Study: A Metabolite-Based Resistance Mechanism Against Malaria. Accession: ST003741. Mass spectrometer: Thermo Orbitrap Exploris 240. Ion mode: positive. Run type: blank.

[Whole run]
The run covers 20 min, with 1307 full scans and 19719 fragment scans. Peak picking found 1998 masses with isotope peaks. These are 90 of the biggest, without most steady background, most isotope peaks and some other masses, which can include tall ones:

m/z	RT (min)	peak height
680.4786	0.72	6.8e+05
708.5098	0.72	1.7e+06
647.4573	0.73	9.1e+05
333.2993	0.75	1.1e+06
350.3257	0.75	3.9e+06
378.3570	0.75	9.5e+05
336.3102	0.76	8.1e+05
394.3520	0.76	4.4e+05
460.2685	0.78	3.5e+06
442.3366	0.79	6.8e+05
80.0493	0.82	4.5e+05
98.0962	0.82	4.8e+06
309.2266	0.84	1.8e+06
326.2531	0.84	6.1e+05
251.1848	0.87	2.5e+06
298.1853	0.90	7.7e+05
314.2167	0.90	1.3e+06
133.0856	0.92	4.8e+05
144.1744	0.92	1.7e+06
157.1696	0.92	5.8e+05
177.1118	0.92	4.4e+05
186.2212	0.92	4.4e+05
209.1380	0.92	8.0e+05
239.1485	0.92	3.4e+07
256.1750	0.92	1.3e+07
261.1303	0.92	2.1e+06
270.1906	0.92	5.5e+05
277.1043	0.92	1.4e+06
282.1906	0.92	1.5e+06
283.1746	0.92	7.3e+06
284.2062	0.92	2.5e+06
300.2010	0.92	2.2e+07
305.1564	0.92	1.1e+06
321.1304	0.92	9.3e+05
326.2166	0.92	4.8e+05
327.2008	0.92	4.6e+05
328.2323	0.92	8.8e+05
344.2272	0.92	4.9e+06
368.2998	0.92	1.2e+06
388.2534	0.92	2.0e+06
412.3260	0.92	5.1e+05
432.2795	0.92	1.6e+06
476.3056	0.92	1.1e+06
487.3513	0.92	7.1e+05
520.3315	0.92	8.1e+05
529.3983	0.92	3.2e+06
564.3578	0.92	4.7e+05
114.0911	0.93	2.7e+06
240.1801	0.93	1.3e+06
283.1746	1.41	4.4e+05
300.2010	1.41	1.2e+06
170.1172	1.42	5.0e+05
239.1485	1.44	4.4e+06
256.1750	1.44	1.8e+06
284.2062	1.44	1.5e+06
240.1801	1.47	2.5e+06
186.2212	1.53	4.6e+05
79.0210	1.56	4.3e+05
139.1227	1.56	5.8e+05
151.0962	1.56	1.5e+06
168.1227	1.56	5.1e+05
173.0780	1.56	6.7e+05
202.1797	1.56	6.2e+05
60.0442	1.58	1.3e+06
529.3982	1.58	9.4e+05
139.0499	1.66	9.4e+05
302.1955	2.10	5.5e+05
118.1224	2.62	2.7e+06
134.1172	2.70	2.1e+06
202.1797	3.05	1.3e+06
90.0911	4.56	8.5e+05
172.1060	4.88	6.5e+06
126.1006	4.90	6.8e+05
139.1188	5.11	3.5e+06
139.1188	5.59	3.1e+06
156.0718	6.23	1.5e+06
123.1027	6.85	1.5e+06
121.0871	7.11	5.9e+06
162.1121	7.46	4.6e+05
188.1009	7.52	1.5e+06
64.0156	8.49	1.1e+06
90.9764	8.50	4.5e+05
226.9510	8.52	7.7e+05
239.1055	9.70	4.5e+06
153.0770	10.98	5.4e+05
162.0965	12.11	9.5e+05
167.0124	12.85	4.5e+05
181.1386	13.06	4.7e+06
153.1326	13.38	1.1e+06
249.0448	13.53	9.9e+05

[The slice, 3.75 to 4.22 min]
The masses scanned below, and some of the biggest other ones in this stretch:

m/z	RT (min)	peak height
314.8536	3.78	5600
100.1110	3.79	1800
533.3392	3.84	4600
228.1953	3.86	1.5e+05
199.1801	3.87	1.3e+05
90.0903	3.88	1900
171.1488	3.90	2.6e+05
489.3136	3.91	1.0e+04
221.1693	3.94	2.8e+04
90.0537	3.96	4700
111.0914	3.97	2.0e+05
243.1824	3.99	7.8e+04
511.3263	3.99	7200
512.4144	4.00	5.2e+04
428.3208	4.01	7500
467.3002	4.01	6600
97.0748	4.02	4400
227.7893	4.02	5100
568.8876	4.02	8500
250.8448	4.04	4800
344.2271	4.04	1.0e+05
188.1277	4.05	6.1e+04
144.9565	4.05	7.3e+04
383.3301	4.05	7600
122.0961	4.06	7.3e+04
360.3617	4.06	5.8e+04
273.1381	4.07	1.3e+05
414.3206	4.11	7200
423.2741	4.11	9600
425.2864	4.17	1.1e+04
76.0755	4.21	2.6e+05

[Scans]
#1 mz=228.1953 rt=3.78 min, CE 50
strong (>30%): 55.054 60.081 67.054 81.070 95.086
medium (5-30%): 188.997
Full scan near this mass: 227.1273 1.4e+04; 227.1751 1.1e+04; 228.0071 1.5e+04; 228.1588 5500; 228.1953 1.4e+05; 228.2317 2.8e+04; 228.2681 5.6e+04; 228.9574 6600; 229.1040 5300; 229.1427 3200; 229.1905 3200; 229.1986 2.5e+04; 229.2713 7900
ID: The ion is C13H26NO2+.
Peak formulas, by exact mass: 55.054: C4H7+ | 67.054: C5H7+ | 81.070: C6H9+ | 95.086: C7H11+

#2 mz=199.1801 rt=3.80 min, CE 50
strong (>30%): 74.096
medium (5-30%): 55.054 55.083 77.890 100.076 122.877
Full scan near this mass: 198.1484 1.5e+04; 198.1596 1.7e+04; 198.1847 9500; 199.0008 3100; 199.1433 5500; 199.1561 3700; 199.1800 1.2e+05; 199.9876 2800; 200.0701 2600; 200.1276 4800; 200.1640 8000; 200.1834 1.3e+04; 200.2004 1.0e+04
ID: Ion C11H23N2O+, likely [M+H]+ of C11H22N2O; structure open.
Peak formulas, by exact mass: 55.054: C4H7+ | 74.096: C4H12N+ | 100.076: C5H10NO+ (loss of C6H13N)
Possible structures for C11H22N2O [M+H]+ (probability): 3-cyclohexyl-1,1-diethylurea, CCN(CC)C(=O)NC1CCCCC1 (0.20) | none of these (0.80)

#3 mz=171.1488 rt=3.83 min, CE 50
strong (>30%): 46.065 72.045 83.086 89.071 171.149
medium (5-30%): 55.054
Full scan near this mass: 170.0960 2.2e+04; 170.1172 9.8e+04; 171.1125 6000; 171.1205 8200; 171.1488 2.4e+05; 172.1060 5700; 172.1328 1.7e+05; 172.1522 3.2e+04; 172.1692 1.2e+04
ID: [M+H]+ of C9H18N2O: 3-Cyclohexyl-1,1-dimethylurea, CN(C)C(=O)NC1CCCCC1.
Peak formulas, by exact mass: 46.065: C2H8N+ | 55.054: C4H7+ | 72.045: C3H6NO+ (loss of C6H13N) | 83.086: C6H11+ from *C1CCCCC1 | 89.071: C3H9N2O+ (loss of C6H10) | 171.149: C9H19N2O+ precursor
Possible structures for C9H18N2O [M+H]+ (probability): 3-Cyclohexyl-1,1-dimethylurea, CN(C)C(=O)NC1CCCCC1 (0.92) | none of these (0.08)

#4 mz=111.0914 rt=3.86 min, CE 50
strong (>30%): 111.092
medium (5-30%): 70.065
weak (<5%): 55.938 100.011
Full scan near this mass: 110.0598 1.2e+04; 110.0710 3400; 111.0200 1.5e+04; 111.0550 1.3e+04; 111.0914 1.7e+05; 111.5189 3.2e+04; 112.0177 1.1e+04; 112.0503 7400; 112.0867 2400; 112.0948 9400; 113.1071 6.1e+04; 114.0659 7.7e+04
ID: The ion is C6H11N2+.
Peak formulas, by exact mass: 70.065: C4H8N+ (loss of C2H3N) | 111.092: C6H11N2+ precursor

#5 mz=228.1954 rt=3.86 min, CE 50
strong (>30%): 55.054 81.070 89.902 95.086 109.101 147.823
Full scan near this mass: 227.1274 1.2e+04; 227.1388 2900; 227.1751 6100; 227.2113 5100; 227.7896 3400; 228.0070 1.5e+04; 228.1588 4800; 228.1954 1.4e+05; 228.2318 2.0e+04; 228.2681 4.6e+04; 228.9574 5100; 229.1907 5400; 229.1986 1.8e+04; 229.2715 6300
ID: The ion is C13H26NO2+.
Peak formulas, by exact mass: 55.054: C4H7+ | 81.070: C6H9+ | 95.086: C7H11+ | 109.101: C8H13+

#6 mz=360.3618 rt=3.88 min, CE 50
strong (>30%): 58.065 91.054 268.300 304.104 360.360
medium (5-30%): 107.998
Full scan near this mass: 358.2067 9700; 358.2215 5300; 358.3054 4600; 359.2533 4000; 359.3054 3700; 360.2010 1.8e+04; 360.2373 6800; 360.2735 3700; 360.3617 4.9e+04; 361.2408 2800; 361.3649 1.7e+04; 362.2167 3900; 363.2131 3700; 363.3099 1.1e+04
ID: The ion is C25H46N+.
Peak formulas, by exact mass: 58.065: C3H8N+ | 91.054: C7H7+ | 268.300: C18H38N+ (loss of C7H8) | 360.360: C25H46N+ precursor

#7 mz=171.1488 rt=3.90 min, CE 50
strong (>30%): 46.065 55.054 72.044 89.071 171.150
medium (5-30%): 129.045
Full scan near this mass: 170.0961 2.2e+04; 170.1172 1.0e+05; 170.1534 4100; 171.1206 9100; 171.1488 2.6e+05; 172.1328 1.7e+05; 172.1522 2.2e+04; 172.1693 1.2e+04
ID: [M+H]+ of C9H18N2O: 3-Cyclohexyl-1,1-dimethylurea, CN(C)C(=O)NC1CCCCC1.
Peak formulas, by exact mass: 46.065: C2H8N+ | 55.054: C4H7+ | 72.044: C3H6NO+ (loss of C6H13N) | 89.071: C3H9N2O+ (loss of C6H10) | 171.150: C9H19N2O+ precursor
Possible structures for C9H18N2O [M+H]+ (probability): 3-Cyclohexyl-1,1-dimethylurea, CN(C)C(=O)NC1CCCCC1 (0.91) | none of these (0.09)

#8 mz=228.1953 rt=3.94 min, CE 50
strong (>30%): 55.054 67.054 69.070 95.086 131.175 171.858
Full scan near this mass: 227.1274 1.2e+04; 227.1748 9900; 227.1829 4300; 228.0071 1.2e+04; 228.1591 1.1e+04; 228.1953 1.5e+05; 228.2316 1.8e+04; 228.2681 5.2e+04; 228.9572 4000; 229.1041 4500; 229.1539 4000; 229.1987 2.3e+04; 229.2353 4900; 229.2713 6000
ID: The ion is C13H26NO2+.
Peak formulas, by exact mass: 55.054: C4H7+ | 67.054: C5H7+ | 69.070: C5H9+ | 95.086: C7H11+

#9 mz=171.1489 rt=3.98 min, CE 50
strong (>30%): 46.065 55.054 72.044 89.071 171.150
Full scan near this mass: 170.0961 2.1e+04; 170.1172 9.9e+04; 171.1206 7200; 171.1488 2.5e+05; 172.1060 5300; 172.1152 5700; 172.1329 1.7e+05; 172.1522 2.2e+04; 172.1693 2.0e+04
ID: Ion C9H19N2O+, likely [M+H]+ of C9H18N2O; structure open. Likely class: Organic carbonic acids and derivatives.
Peak formulas, by exact mass: 46.065: C2H8N+ | 55.054: C4H7+ | 72.044: C3H6NO+ (loss of C6H13N) | 89.071: C3H9N2O+ (loss of C6H10) | 171.150: C9H19N2O+ precursor
Possible structures for C9H18N2O [M+H]+ (probability): 3-Cyclohexyl-1,1-dimethylurea, CN(C)C(=O)NC1CCCCC1 (0.19) | none of these (0.81)

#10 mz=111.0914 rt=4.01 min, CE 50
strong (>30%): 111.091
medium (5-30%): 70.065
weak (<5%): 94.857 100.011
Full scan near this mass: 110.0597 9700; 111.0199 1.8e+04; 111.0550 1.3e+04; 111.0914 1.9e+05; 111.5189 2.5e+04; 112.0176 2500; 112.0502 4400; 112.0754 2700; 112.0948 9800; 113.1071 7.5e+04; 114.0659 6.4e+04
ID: The ion is C6H11N2+.
Peak formulas, by exact mass: 70.065: C4H8N+ (loss of C2H3N) | 111.091: C6H11N2+ precursor

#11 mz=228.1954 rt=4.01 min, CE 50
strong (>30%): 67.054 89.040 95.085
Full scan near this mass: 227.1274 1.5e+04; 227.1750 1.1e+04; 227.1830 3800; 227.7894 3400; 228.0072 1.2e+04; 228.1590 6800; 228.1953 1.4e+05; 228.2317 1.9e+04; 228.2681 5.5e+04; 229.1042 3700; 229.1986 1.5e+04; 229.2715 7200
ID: The ion is C13H26NO2+.
Peak formulas, by exact mass: 67.054: C5H7+ | 95.085: C7H11+

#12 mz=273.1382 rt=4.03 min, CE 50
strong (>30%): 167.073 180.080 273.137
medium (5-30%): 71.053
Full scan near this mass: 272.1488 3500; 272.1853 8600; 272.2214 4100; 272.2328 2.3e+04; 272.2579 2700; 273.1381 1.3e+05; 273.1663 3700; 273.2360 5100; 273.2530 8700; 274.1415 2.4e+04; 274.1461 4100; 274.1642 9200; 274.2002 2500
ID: The ion is C19H17N2+.
Peak formulas, by exact mass: 167.073: C12H9N+• | 180.080: C13H10N+ (loss of C6H7N) | 273.137: C19H17N2+ precursor
Possible structures for C19H16N2 [M+H]+ (probability): N,N'-diphenylbenzenecarboximidamide, c1ccc(N=C(Nc2ccccc2)c2ccccc2)cc1 (0.09) | N-(benzhydrylideneamino)aniline, c1ccc(NN=C(c2ccccc2)c2ccccc2)cc1 (0.04) | none of these (0.87)

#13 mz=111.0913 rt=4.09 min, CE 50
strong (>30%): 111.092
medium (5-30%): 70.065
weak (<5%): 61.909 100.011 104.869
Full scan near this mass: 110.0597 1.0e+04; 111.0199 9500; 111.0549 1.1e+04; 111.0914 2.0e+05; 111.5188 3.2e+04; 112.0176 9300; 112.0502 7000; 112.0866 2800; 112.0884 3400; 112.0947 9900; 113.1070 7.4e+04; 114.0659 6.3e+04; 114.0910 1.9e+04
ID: The ion is C6H11N2+.
Peak formulas, by exact mass: 70.065: C4H8N+ (loss of C2H3N) | 111.092: C6H11N2+ precursor

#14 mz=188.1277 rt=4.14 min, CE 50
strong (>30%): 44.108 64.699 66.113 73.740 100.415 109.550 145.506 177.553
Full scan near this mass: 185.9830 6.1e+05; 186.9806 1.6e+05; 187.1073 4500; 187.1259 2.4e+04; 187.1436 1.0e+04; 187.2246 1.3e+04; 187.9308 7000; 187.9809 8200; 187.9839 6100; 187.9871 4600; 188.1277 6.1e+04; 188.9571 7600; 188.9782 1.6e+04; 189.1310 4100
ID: Tentative composition C9H18NO3+. Another ion of the same compound would help confirm this. Some main peaks are unassigned, so the spectrum may be mixed.

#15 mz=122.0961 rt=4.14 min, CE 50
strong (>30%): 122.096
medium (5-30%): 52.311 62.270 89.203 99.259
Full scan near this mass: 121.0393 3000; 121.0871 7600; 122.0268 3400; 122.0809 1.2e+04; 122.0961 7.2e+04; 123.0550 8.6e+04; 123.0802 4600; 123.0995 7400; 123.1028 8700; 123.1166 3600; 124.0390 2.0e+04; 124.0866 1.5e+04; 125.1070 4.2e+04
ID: Tentative composition C8H12N+. This scan alone may not settle the call.

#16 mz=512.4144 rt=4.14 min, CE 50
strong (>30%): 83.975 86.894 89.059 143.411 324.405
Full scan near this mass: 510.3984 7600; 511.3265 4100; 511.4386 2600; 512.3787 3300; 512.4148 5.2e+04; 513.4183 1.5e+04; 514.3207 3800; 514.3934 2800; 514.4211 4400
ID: Tentative composition C26H58NO8+. This scan alone may not settle the call. Some main peaks are unassigned, so the spectrum may be mixed.

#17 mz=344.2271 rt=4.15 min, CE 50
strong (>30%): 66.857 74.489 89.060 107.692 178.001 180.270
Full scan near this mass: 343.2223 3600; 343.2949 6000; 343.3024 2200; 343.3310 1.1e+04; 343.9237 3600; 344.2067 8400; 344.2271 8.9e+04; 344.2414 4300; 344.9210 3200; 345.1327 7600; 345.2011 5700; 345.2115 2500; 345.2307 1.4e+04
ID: Tentative composition C14H34NO8+. This scan alone may not settle the call. Some main peaks are unassigned, so the spectrum may be mixed.

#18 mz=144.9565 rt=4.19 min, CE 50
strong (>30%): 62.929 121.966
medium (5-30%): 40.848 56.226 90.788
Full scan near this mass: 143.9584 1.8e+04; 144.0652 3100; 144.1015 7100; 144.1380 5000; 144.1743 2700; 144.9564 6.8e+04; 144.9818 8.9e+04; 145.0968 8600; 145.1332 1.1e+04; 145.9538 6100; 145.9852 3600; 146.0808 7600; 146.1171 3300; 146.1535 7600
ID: Likely inorganic or metal-containing ion. This scan alone may not settle the call. The spectrum may be mixed.

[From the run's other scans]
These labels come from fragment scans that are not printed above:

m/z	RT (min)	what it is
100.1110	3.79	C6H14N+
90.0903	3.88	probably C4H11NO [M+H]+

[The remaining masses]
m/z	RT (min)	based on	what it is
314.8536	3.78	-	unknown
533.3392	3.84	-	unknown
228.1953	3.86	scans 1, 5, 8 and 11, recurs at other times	C13H26NO2+ (perhaps background, or a peak's tail)
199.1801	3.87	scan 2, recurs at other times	probably C11H22N2O [M+H]+ (perhaps background, or a peak's tail)
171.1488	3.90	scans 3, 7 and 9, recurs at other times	3-Cyclohexyl-1,1-dimethylurea, C9H18N2O [M+H]+ (perhaps background, or a peak's tail)
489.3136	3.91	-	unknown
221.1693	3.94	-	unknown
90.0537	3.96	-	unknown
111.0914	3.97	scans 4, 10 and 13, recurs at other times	C6H11N2+ (perhaps background, or a peak's tail)
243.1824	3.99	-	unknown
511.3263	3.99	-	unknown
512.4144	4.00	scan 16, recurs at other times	tentatively C26H58NO8+ (the spectrum may be mixed) (perhaps background, or a peak's tail)
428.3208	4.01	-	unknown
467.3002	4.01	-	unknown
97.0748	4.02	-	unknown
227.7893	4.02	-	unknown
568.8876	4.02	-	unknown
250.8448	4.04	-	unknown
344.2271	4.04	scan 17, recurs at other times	tentatively C14H34NO8+ (the spectrum may be mixed) (perhaps background, or a peak's tail)
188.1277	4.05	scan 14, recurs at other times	tentatively C9H18NO3+ (the spectrum may be mixed) (perhaps background, or a peak's tail)
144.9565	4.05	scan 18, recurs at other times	probably an inorganic or metal-containing ion (perhaps background, or a peak's tail)
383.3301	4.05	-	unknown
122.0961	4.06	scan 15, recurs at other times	tentatively C8H12N+ (perhaps background, or a peak's tail)
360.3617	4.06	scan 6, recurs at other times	C25H46N+ (perhaps background, or a peak's tail)
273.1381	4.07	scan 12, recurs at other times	C19H17N2+ (perhaps background, or a peak's tail)
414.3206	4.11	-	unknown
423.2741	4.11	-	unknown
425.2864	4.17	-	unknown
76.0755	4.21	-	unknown